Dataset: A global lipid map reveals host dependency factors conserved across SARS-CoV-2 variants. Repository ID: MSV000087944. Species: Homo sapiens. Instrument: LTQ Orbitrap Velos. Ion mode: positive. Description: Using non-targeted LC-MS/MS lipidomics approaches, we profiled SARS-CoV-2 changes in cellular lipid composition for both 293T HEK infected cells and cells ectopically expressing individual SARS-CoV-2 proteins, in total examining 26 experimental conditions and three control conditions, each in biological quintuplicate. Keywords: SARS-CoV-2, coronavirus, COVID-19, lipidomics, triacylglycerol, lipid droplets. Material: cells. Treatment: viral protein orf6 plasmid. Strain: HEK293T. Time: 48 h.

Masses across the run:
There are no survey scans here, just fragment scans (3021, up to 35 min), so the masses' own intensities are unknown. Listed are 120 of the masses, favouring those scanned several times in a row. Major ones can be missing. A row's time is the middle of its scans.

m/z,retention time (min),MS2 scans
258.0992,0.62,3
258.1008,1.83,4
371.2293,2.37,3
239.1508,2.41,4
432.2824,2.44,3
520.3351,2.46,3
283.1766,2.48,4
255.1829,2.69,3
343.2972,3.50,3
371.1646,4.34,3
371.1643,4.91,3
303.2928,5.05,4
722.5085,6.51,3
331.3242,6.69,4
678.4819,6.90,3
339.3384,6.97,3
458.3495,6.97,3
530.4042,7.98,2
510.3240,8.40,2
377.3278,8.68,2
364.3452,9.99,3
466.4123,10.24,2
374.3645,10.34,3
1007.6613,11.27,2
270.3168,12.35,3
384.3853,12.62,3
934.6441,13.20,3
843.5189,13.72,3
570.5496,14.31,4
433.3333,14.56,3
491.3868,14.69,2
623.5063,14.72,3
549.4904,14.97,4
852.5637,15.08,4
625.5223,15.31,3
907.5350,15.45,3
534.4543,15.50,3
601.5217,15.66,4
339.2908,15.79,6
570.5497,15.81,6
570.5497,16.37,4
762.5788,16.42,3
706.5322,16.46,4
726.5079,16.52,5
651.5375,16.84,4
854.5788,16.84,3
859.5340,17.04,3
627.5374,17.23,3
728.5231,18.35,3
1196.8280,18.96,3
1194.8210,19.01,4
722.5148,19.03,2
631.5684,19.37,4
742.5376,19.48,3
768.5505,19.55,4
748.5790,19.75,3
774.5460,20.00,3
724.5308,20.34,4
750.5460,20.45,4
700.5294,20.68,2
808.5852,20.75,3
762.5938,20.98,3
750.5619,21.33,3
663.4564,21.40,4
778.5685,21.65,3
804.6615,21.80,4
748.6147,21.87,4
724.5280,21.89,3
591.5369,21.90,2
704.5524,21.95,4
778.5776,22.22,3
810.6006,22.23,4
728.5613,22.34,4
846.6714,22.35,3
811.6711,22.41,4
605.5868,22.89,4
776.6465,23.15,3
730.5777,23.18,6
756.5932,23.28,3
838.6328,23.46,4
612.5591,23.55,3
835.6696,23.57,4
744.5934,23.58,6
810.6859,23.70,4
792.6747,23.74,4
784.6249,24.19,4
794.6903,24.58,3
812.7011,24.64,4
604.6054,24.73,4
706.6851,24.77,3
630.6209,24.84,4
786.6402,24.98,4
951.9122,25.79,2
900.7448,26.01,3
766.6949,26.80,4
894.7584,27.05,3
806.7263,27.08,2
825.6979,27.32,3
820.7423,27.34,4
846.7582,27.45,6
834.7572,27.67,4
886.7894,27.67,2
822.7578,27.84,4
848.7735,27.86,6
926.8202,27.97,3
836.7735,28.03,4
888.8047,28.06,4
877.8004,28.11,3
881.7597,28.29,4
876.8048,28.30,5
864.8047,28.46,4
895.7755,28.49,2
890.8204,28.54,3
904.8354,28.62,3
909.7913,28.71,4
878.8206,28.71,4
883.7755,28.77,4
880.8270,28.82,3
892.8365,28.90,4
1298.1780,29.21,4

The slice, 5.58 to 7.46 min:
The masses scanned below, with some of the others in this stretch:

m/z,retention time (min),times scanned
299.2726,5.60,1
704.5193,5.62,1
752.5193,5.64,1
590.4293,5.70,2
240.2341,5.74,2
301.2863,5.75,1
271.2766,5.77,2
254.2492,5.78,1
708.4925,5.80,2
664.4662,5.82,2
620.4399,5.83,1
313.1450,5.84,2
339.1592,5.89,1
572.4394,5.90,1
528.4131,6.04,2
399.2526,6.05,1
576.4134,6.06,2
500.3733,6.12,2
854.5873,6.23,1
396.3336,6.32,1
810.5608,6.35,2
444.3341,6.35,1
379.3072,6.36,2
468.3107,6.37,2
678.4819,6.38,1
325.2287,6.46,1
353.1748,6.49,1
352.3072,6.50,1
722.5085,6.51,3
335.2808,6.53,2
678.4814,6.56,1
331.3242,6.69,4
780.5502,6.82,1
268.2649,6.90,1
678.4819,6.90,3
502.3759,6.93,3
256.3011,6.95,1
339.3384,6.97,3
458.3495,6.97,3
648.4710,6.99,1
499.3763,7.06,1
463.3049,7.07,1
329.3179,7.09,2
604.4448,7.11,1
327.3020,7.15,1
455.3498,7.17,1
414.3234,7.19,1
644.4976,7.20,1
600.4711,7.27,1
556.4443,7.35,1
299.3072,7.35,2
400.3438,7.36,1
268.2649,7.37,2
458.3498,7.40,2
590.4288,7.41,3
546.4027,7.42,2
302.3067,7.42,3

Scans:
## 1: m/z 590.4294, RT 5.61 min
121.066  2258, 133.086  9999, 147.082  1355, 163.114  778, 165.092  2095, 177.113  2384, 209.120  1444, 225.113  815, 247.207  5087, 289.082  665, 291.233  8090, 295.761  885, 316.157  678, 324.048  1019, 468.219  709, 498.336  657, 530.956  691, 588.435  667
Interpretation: Tentatively CCCCCCCCCc1ccc(OCCOCCOCCOCCOCCOCCOCCOCCO)cc1 or a related isomer (C31H56O9, [M+NH4]+).
Fragment ions: m/z 121.066 C8H9O+ | m/z 165.092 C10H13O2+ | m/z 209.120 C15H15N+• | m/z 225.113 C12H17O4+ | m/z 247.207 C17H27O+ | m/z 291.233 C19H31O2+
Structure candidates for C31H56O9 [M+NH4]+, most likely first: CCCCCCCCCc1ccc(OCCOCCOCCOCCOCCOCCOCCOCCO)cc1, p=0.29 | CCC(C)CCC(CC)c1ccc(OCCOCCOCCOCCOCCOCCOCCOCCO)cc1, p=0.04 | CCCCCCC(C)(C)c1ccc(OCCOCCOCCOCCOCCOCCOCCOCCO)cc1, p=0.04 | CCCCC(CCCC)c1ccc(OCCOCCOCCOCCOCCOCCOCCOCCO)cc1, p=0.03 | none of these, p=0.60

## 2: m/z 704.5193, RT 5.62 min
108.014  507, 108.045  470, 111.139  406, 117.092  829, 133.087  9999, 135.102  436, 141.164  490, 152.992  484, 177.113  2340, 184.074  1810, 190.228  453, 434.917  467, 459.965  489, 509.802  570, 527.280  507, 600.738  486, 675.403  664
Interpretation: Tentatively CCCCCCCCCCOCCOCCOCCOCCOCCOCCOCCOCCOCCOCCOCCOCCO or a related isomer (C34H70O13, [M+NH4]+).
Fragment ions: m/z 117.092 C6H13O2+ | m/z 133.087 C6H13O3+ | m/z 135.102 C6H15O3+ | m/z 141.164 C10H21+ | m/z 177.113 C8H17O4+

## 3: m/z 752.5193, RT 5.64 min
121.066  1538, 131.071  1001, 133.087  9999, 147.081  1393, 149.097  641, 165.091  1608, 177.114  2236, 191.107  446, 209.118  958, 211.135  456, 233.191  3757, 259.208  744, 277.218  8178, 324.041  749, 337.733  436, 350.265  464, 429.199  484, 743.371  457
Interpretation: Tentatively CC(C)(C)CC(C)(C)c1ccc(OCCOCCOCCOCCOCCOCCOCCOCCOCCOCCOCCOCCO)cc1 or a related isomer (C38H70O13, [M+NH4]+).
Fragment ions: m/z 121.066 C8H9O+ | m/z 131.071 C6H11O3+ | m/z 133.087 C6H13O3+ | m/z 147.081 C10H11O+ | m/z 149.097 C10H13O+ | m/z 165.091 C10H13O2+ | m/z 177.114 C8H17O4+ | m/z 191.107 C12H15O2+ | m/z 209.118 C12H17O3+ | m/z 233.191 C16H25O+ | m/z 277.218 C18H29O2+ | m/z 429.199 C17H33O12+
Structure candidates for C38H70O13 [M+NH4]+, most likely first: CC(C)(C)CC(C)(C)c1ccc(OCCOCCOCCOCCOCCOCCOCCOCCOCCOCCOCCOCCO)cc1, p=0.42 | CCCCCCCCc1ccc(OCCOCCOCCOCCOCCOCCOCCOCCOCCOCCOCCOCCO)cc1, p=0.17 | none of these, p=0.41

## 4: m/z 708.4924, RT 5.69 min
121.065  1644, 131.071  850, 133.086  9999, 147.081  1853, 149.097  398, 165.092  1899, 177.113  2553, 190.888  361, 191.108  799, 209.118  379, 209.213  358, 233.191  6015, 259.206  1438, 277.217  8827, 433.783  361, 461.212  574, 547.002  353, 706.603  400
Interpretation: Likely formula C36H66O12 ([M+NH4]+, ion C36H70NO12+).
Fragment ions: m/z 121.065 C8H9O+ | m/z 131.071 C6H11O3+ | m/z 133.086 C6H13O3+ | m/z 147.081 C10H11O+ | m/z 165.092 C10H13O2+ | m/z 177.113 C8H17O4+ | m/z 191.108 C12H15O2+ | m/z 233.191 C16H25O+ | m/z 259.206 C18H27O+ | m/z 277.217 C18H29O2+
Structure candidates for C36H66O12 [M+NH4]+, most likely first: Octoxynol-11, CC(C)(C)CC(C)(C)c1ccc(OCCOCCOCCOCCOCCOCCOCCOCCOCCOCCOCCO)cc1, p=0.44 | CCCCCCCCc1ccc(OCCOCCOCCOCCOCCOCCOCCOCCOCCOCCOCCO)cc1, p=0.20 | none of these, p=0.36

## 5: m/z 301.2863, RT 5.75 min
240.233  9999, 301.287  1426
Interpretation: Likely formula C17H36N2O2 ([M+H]+, ion C17H37N2O2+). A better scan would help confirm this.
Fragment ions: m/z 240.233 C15H30NO+ loss of C2H7NO | m/z 301.287 C17H37N2O2+ (precursor)
Structure candidates for C17H36N2O2 [M+H]+, most likely first: lauramidopropyl dimethylamine oxide, CCCCCCCCCCCC(=O)NCCC[N+](C)(C)[O-], p=0.42 | N-[2-(2-hydroxyethylamino)ethyl]tridecanamide, CCCCCCCCCCCCC(=O)NCCNCCO, p=0.04 | N-[3-(2-hydroxyethylamino)propyl]dodecanamide, CCCCCCCCCCCC(=O)NCCCNCCO, p=0.04 | none of these, p=0.50

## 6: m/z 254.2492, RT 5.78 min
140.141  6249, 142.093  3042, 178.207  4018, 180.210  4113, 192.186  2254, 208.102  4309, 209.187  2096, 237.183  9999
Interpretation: Best ion formula, uncertain: C16H32NO+. A better scan would help confirm this. Much of the strong signal is not assigned to this ion.

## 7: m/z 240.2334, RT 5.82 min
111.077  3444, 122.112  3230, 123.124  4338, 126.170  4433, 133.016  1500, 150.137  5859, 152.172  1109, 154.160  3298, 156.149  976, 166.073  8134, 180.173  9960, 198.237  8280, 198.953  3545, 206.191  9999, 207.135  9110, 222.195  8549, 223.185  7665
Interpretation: Best ion formula, uncertain: C15H30NO+. A better scan would help confirm this. Much of the strong signal is not assigned to this ion.

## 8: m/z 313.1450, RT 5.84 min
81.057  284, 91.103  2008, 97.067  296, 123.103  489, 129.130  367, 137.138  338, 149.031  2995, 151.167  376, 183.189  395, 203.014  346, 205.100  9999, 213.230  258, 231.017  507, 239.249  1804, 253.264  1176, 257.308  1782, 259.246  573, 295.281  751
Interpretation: Best ion formula, uncertain: C19H21O4+. A better scan would help confirm this.

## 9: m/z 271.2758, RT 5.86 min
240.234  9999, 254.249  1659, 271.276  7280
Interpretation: Tentatively N-[3-(methylamino)propyl]dodecanamide, CCCCCCCCCCCC(=O)NCCCNC or a related isomer (C16H34N2O, [M+H]+).
Fragment ions: m/z 240.234 C15H30NO+ loss of CH5N | m/z 254.249 C16H32NO+ loss of NH3 | m/z 271.276 C16H35N2O+ (precursor)

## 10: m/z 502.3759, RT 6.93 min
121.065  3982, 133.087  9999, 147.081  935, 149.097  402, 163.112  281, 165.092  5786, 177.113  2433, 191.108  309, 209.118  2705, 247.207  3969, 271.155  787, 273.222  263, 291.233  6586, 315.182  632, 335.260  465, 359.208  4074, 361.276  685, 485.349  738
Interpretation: Tentatively CCCCCCCCCc1ccc(OCCOCCOCCOCCOCCOCCO)cc1 or a related isomer (C27H48O7, [M+NH4]+). Likely class: Benzene and substituted derivatives.
Fragment ions: m/z 121.065 C8H9O+ | m/z 147.081 C10H11O+ | m/z 149.097 C10H13O+ | m/z 165.092 C10H13O2+ | m/z 209.118 C12H17O3+ | m/z 247.207 C17H27O+ | m/z 271.155 C14H23O5+ | m/z 315.182 C16H27O6+ | m/z 359.208 C18H31O7+ | m/z 485.349 C27H49O7+ loss of NH3
Structure candidates for C27H48O7 [M+NH4]+, most likely first: CCCCCCCCCc1ccc(OCCOCCOCCOCCOCCOCCO)cc1, p=0.37 | CCCCCCC(C)(C)c1ccc(OCCOCCOCCOCCOCCOCCO)cc1, p=0.29 | CCC(C)CCC(CC)c1ccc(OCCOCCOCCOCCOCCOCCO)cc1, p=0.04 | none of these, p=0.30

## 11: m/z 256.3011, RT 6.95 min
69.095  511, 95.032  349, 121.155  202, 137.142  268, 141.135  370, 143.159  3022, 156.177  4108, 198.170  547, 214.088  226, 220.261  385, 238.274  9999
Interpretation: Best ion formula, uncertain: C17H38N+. A better scan would help confirm this. Much of the strong signal is not assigned to this ion.

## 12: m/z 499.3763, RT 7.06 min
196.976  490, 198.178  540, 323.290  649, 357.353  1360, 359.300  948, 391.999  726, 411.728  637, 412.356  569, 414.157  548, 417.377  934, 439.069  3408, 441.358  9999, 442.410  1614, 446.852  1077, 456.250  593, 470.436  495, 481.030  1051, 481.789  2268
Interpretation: The ion is C27H51N2O6+. This ion alone may not settle the call.

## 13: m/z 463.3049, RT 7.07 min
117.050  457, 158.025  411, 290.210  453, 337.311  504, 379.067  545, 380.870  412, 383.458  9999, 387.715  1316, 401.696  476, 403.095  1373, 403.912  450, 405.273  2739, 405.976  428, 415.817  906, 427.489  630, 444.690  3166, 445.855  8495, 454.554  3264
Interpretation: The ion is C25H44NaO6+. This ion alone may not settle the call. Much of the strong signal is not assigned to this ion.

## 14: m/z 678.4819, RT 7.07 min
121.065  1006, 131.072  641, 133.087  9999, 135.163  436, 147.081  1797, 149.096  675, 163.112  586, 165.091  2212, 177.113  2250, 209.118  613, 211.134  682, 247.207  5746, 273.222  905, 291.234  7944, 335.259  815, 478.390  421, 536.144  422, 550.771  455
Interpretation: Tentatively CCCCCCCCCc1ccc(OCCOCCOCCOCCOCCOCCOCCOCCOCCOCCO)cc1 or a related isomer (C35H64O11, [M+NH4]+). Likely class: Phenol ethers.
Fragment ions: m/z 121.065 C8H9O+ | m/z 131.072 C6H11O3+ | m/z 133.087 C6H13O3+ | m/z 147.081 C10H11O+ | m/z 149.096 C10H13O+ | m/z 163.112 C11H15O+ | m/z 165.091 C10H13O2+ | m/z 177.113 C8H17O4+ | m/z 209.118 C12H17O3+ | m/z 211.134 C12H19O3+ | m/z 247.207 C17H27O+ | m/z 273.222 C19H29O+ | m/z 291.234 C19H31O2+ | m/z 335.259 C21H35O3+
Structure candidates for C35H64O11 [M+NH4]+, most likely first: CCCCCCCCCc1ccc(OCCOCCOCCOCCOCCOCCOCCOCCOCCOCCO)cc1, p=0.34 | CC(C)CC(C)CC(C)c1ccc(OCCOCCOCCOCCOCCOCCOCCOCCOCCOCCO)cc1, p=0.06 | CCC(C)CCC(CC)c1ccc(OCCOCCOCCOCCOCCOCCOCCOCCOCCOCCO)cc1, p=0.06 | CCCCCCC(C)(C)c1ccc(OCCOCCOCCOCCOCCOCCOCCOCCOCCOCCO)cc1, p=0.04 | CC(C)CCCCCCc1ccc(OCCOCCOCCOCCOCCOCCOCCOCCOCCOCCO)cc1, p=0.03 | none of these, p=0.47

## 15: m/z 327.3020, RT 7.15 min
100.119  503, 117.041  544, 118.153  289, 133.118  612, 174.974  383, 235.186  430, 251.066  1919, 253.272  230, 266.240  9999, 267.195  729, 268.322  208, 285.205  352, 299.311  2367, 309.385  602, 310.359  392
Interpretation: Best ion formula, uncertain: C19H39N2O2+. A better scan would help confirm this. Much of the strong signal is not assigned to this ion.

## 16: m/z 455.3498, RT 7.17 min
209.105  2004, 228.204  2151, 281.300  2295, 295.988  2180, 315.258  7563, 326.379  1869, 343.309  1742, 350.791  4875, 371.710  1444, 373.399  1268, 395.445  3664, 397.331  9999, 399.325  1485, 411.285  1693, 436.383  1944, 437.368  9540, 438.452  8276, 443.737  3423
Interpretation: Best ion formula, uncertain: C25H47N2O5+. A better scan would help confirm this. Much of the strong signal is not assigned to this ion.

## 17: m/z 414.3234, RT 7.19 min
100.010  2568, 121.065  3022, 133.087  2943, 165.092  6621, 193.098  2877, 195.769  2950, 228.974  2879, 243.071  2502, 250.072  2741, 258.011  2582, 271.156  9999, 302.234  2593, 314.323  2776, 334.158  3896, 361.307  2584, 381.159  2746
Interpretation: Best ion formula, uncertain: C23H44NO5+.

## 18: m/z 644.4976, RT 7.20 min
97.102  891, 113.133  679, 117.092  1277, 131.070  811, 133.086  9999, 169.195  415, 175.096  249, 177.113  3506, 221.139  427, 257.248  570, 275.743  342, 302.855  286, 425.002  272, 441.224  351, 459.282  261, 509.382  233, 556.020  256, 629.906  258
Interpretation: Tentatively CCCCCCCCCCCCOCCOCCOCCOCCOCCOCCOCCOCCOCCOCCO or a related isomer (C32H66O11, [M+NH4]+).
Fragment ions: m/z 97.102 C7H13+ | m/z 113.133 C8H17+ | m/z 117.092 C6H13O2+ | m/z 131.070 C6H11O3+ | m/z 133.086 C6H13O3+ | m/z 169.195 C12H25+ | m/z 177.113 C8H17O4+ | m/z 221.139 C10H21O5+ | m/z 257.248 C16H33O2+

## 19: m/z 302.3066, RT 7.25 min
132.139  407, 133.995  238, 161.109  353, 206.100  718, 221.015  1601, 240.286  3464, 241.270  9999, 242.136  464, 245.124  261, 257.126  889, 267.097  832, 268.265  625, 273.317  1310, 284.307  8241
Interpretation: The ion is C18H40NO2+. Much of the strong signal is not assigned to this ion.

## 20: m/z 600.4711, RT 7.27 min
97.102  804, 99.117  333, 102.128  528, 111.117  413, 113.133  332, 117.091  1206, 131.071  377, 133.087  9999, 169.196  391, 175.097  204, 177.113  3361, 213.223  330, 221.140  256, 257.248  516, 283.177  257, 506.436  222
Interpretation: Likely Polidocanol, CCCCCCCCCCCCOCCOCCOCCOCCOCCOCCOCCOCCOCCO or a close isomer (C30H62O10, [M+NH4]+).
Fragment ions: m/z 97.102 C7H13+ | m/z 111.117 C8H15+ | m/z 117.091 C6H13O2+ | m/z 133.087 C6H13O3+ | m/z 177.113 C8H17O4+ | m/z 257.248 C16H33O2+

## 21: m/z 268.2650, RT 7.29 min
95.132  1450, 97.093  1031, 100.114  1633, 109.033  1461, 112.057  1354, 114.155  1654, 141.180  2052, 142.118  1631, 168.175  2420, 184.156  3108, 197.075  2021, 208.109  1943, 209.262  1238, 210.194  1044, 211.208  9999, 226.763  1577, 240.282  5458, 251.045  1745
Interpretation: Best ion formula, uncertain: C17H34NO+. A better scan would help confirm this. Much of the strong signal is not assigned to this ion.

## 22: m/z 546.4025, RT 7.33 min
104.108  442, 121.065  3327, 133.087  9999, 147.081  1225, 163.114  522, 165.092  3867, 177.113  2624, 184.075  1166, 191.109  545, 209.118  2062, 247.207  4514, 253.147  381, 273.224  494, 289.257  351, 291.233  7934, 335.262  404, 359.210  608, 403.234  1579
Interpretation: Tentatively CCCCCCCCCc1ccc(OCCOCCOCCOCCOCCOCCOCCO)cc1 or a related isomer (C29H52O8, [M+NH4]+).
Fragment ions: m/z 121.065 C8H9O+ | m/z 147.081 C10H11O+ | m/z 165.092 C10H13O2+ | m/z 209.118 C12H17O3+ | m/z 247.207 C17H27O+ | m/z 291.233 C19H31O2+ | m/z 403.234 C20H35O8+
Structure candidates for C29H52O8 [M+NH4]+, most likely first: CCCCCCCCCc1ccc(OCCOCCOCCOCCOCCOCCOCCO)cc1, p=0.21 | CCCCCCC(C)(C)c1ccc(OCCOCCOCCOCCOCCOCCOCCO)cc1, p=0.17 | none of these, p=0.62

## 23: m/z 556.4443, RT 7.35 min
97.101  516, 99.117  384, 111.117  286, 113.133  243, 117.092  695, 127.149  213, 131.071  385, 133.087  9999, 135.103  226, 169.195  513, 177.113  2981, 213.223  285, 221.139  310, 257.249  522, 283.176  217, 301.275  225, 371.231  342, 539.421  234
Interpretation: Tentatively Octaethylene glycol monododecyl ether, CCCCCCCCCCCCOCCOCCOCCOCCOCCOCCOCCOCCO or a related isomer (C28H58O9, [M+NH4]+). Likely class: Organooxygen compounds.
Fragment ions: m/z 97.101 C7H13+ | m/z 117.092 C6H13O2+ | m/z 133.087 C6H13O3+ | m/z 169.195 C12H25+ | m/z 177.113 C8H17O4+ | m/z 257.249 C16H33O2+

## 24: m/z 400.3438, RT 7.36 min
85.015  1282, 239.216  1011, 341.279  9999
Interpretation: The ion is C23H46NO4+. A better scan would help confirm this. Much of the strong signal is not assigned to this ion.

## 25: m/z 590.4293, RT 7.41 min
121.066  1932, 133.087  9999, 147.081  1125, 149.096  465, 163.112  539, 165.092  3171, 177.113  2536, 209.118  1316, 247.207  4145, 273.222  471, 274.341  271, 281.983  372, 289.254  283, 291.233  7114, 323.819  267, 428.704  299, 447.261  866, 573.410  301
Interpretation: Tentatively CCCCCCCCCc1ccc(OCCOCCOCCOCCOCCOCCOCCOCCO)cc1 or a related isomer (C31H56O9, [M+NH4]+).
Fragment ions: m/z 121.066 C8H9O+ | m/z 147.081 C10H11O+ | m/z 149.096 C10H13O+ | m/z 163.112 C11H15O+ | m/z 165.092 C10H13O2+ | m/z 209.118 C12H17O3+ | m/z 247.207 C17H27O+ | m/z 273.222 C19H29O+ | m/z 291.233 C19H31O2+ | m/z 447.261 C22H39O9+
Structure candidates for C31H56O9 [M+NH4]+, most likely first: CCCCCCCCCc1ccc(OCCOCCOCCOCCOCCOCCOCCOCCO)cc1, p=0.29 | CCC(C)CCC(CC)c1ccc(OCCOCCOCCOCCOCCOCCOCCOCCO)cc1, p=0.04 | CCCCCCC(C)(C)c1ccc(OCCOCCOCCOCCOCCOCCOCCOCCO)cc1, p=0.04 | CCCCC(CCCC)c1ccc(OCCOCCOCCOCCOCCOCCOCCOCCO)cc1, p=0.03 | none of these, p=0.60

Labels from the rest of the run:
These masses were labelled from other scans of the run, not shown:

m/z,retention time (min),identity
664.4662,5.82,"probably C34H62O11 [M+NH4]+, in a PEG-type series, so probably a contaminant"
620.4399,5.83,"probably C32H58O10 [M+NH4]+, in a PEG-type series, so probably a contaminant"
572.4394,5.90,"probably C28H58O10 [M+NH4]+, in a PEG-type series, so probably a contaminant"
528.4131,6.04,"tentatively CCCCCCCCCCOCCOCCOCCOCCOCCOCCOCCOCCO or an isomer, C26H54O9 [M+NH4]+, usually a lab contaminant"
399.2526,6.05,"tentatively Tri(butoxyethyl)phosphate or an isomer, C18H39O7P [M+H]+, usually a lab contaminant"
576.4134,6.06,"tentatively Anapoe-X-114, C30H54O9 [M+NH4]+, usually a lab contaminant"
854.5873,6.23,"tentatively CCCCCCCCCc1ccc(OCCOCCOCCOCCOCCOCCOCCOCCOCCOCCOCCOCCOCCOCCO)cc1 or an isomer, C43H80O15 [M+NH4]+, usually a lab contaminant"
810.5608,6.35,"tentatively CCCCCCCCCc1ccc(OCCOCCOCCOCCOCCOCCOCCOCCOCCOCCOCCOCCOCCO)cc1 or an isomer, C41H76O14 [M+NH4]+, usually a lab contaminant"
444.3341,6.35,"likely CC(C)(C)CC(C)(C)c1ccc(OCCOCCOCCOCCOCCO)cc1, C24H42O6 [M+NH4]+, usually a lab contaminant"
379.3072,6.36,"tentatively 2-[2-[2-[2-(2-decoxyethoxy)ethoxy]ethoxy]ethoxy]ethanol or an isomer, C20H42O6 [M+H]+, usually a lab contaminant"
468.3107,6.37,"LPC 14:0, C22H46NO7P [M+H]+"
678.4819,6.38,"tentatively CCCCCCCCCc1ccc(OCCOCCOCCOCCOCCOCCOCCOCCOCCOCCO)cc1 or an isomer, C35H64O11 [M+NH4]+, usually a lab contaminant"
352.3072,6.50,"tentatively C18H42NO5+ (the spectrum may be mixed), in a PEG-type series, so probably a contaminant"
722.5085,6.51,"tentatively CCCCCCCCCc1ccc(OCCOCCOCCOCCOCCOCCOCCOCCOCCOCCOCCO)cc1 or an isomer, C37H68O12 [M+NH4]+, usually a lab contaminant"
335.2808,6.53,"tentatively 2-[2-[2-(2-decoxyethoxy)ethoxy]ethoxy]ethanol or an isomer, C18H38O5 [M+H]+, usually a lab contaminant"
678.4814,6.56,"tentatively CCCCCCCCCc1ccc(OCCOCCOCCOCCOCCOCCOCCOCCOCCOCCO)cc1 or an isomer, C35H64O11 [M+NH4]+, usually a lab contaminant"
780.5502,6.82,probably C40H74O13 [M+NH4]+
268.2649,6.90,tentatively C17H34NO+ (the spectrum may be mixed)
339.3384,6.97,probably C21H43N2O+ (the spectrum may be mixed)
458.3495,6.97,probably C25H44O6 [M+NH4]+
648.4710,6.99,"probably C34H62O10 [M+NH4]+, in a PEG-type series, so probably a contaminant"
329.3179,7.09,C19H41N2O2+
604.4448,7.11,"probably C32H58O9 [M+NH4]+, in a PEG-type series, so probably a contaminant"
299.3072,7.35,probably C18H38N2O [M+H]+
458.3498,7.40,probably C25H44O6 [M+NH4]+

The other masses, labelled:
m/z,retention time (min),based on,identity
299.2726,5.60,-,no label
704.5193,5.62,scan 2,"tentatively CCCCCCCCCCOCCOCCOCCOCCOCCOCCOCCOCCOCCOCCOCCOCCO or an isomer, C34H70O13 [M+NH4]+, usually a lab contaminant"
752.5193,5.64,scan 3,"tentatively CC(C)(C)CC(C)(C)c1ccc(OCCOCCOCCOCCOCCOCCOCCOCCOCCOCCOCCOCCO)cc1 or an isomer, C38H70O13 [M+NH4]+, usually a lab contaminant"
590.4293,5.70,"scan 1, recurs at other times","tentatively CCCCCCCCCc1ccc(OCCOCCOCCOCCOCCOCCOCCOCCO)cc1 or an isomer, C31H56O9 [M+NH4]+, usually a lab contaminant (perhaps background, or a peak's tail)"
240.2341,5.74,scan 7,tentatively C15H30NO+ (the spectrum may be mixed)
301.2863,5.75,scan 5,probably C17H36N2O2 [M+H]+
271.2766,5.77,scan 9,"tentatively N-[3-(methylamino)propyl]dodecanamide or an isomer, C16H34N2O [M+H]+, usually a lab contaminant"
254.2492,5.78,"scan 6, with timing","probably [M+H-NH3]+ of the molecule that gives 271.2766 (tentatively N-[3-(methylamino)propyl]dodecanamide or an isomer), usually a lab contaminant"
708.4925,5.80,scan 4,"probably C36H66O12 [M+NH4]+, in a PEG-type series, so probably a contaminant"
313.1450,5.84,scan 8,tentatively C19H21O4+
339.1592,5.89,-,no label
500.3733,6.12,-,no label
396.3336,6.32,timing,"probably [M+NH4]+ of the molecule that gives 379.3072 (C20H42O6), usually a lab contaminant"
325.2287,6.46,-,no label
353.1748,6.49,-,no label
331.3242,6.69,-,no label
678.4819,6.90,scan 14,"tentatively CCCCCCCCCc1ccc(OCCOCCOCCOCCOCCOCCOCCOCCOCCOCCO)cc1 or an isomer, C35H64O11 [M+NH4]+, usually a lab contaminant"
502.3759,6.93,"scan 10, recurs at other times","tentatively CCCCCCCCCc1ccc(OCCOCCOCCOCCOCCOCCO)cc1 or an isomer, C27H48O7 [M+NH4]+, usually a lab contaminant (perhaps background, or a peak's tail)"
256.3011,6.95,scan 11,tentatively C17H38N+ (the spectrum may be mixed)
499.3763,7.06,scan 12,probably C27H51N2O6+
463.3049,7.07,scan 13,probably C25H44NaO6+ (the spectrum may be mixed)
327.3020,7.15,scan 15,tentatively C19H39N2O2+ (the spectrum may be mixed)
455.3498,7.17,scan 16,tentatively C25H47N2O5+ (the spectrum may be mixed)
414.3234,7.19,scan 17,tentatively C23H44NO5+
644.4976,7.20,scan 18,"tentatively CCCCCCCCCCCCOCCOCCOCCOCCOCCOCCOCCOCCOCCOCCO or an isomer, C32H66O11 [M+NH4]+, usually a lab contaminant"
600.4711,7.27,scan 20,"likely Polidocanol or an isomer, C30H62O10 [M+NH4]+, usually a lab contaminant"
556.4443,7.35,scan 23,"tentatively Octaethylene glycol monododecyl ether or an isomer, C28H58O9 [M+NH4]+, usually a lab contaminant"
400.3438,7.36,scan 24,probably C23H46NO4+ (the spectrum may be mixed)
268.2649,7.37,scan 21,tentatively C17H34NO+ (the spectrum may be mixed)
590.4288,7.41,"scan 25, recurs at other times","tentatively CCCCCCCCCc1ccc(OCCOCCOCCOCCOCCOCCOCCOCCO)cc1 or an isomer, C31H56O9 [M+NH4]+, usually a lab contaminant (perhaps background, or a peak's tail)"
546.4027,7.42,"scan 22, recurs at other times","tentatively CCCCCCCCCc1ccc(OCCOCCOCCOCCOCCOCCOCCO)cc1 or an isomer, C29H52O8 [M+NH4]+, usually a lab contaminant (perhaps background, or a peak's tail)"
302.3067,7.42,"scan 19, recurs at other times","probably C18H40NO2+ (the spectrum may be mixed) (perhaps background, or a peak's tail)"

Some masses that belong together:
- At 5.77 min, 2 masses probably come from one molecule, tentatively N-[3-(methylamino)propyl]dodecanamide or an isomer (C16H34N2O), usually a lab contaminant: 271.2766 [M+H]+ and 254.2492 [M+H-NH3]+.
- At 6.36 min, 2 masses probably come from one molecule, tentatively 2-[2-[2-[2-(2-decoxyethoxy)ethoxy]ethoxy]ethoxy]ethanol or an isomer (C20H42O6), usually a lab contaminant: 379.3072 [M+H]+ and 396.3336 [M+NH4]+.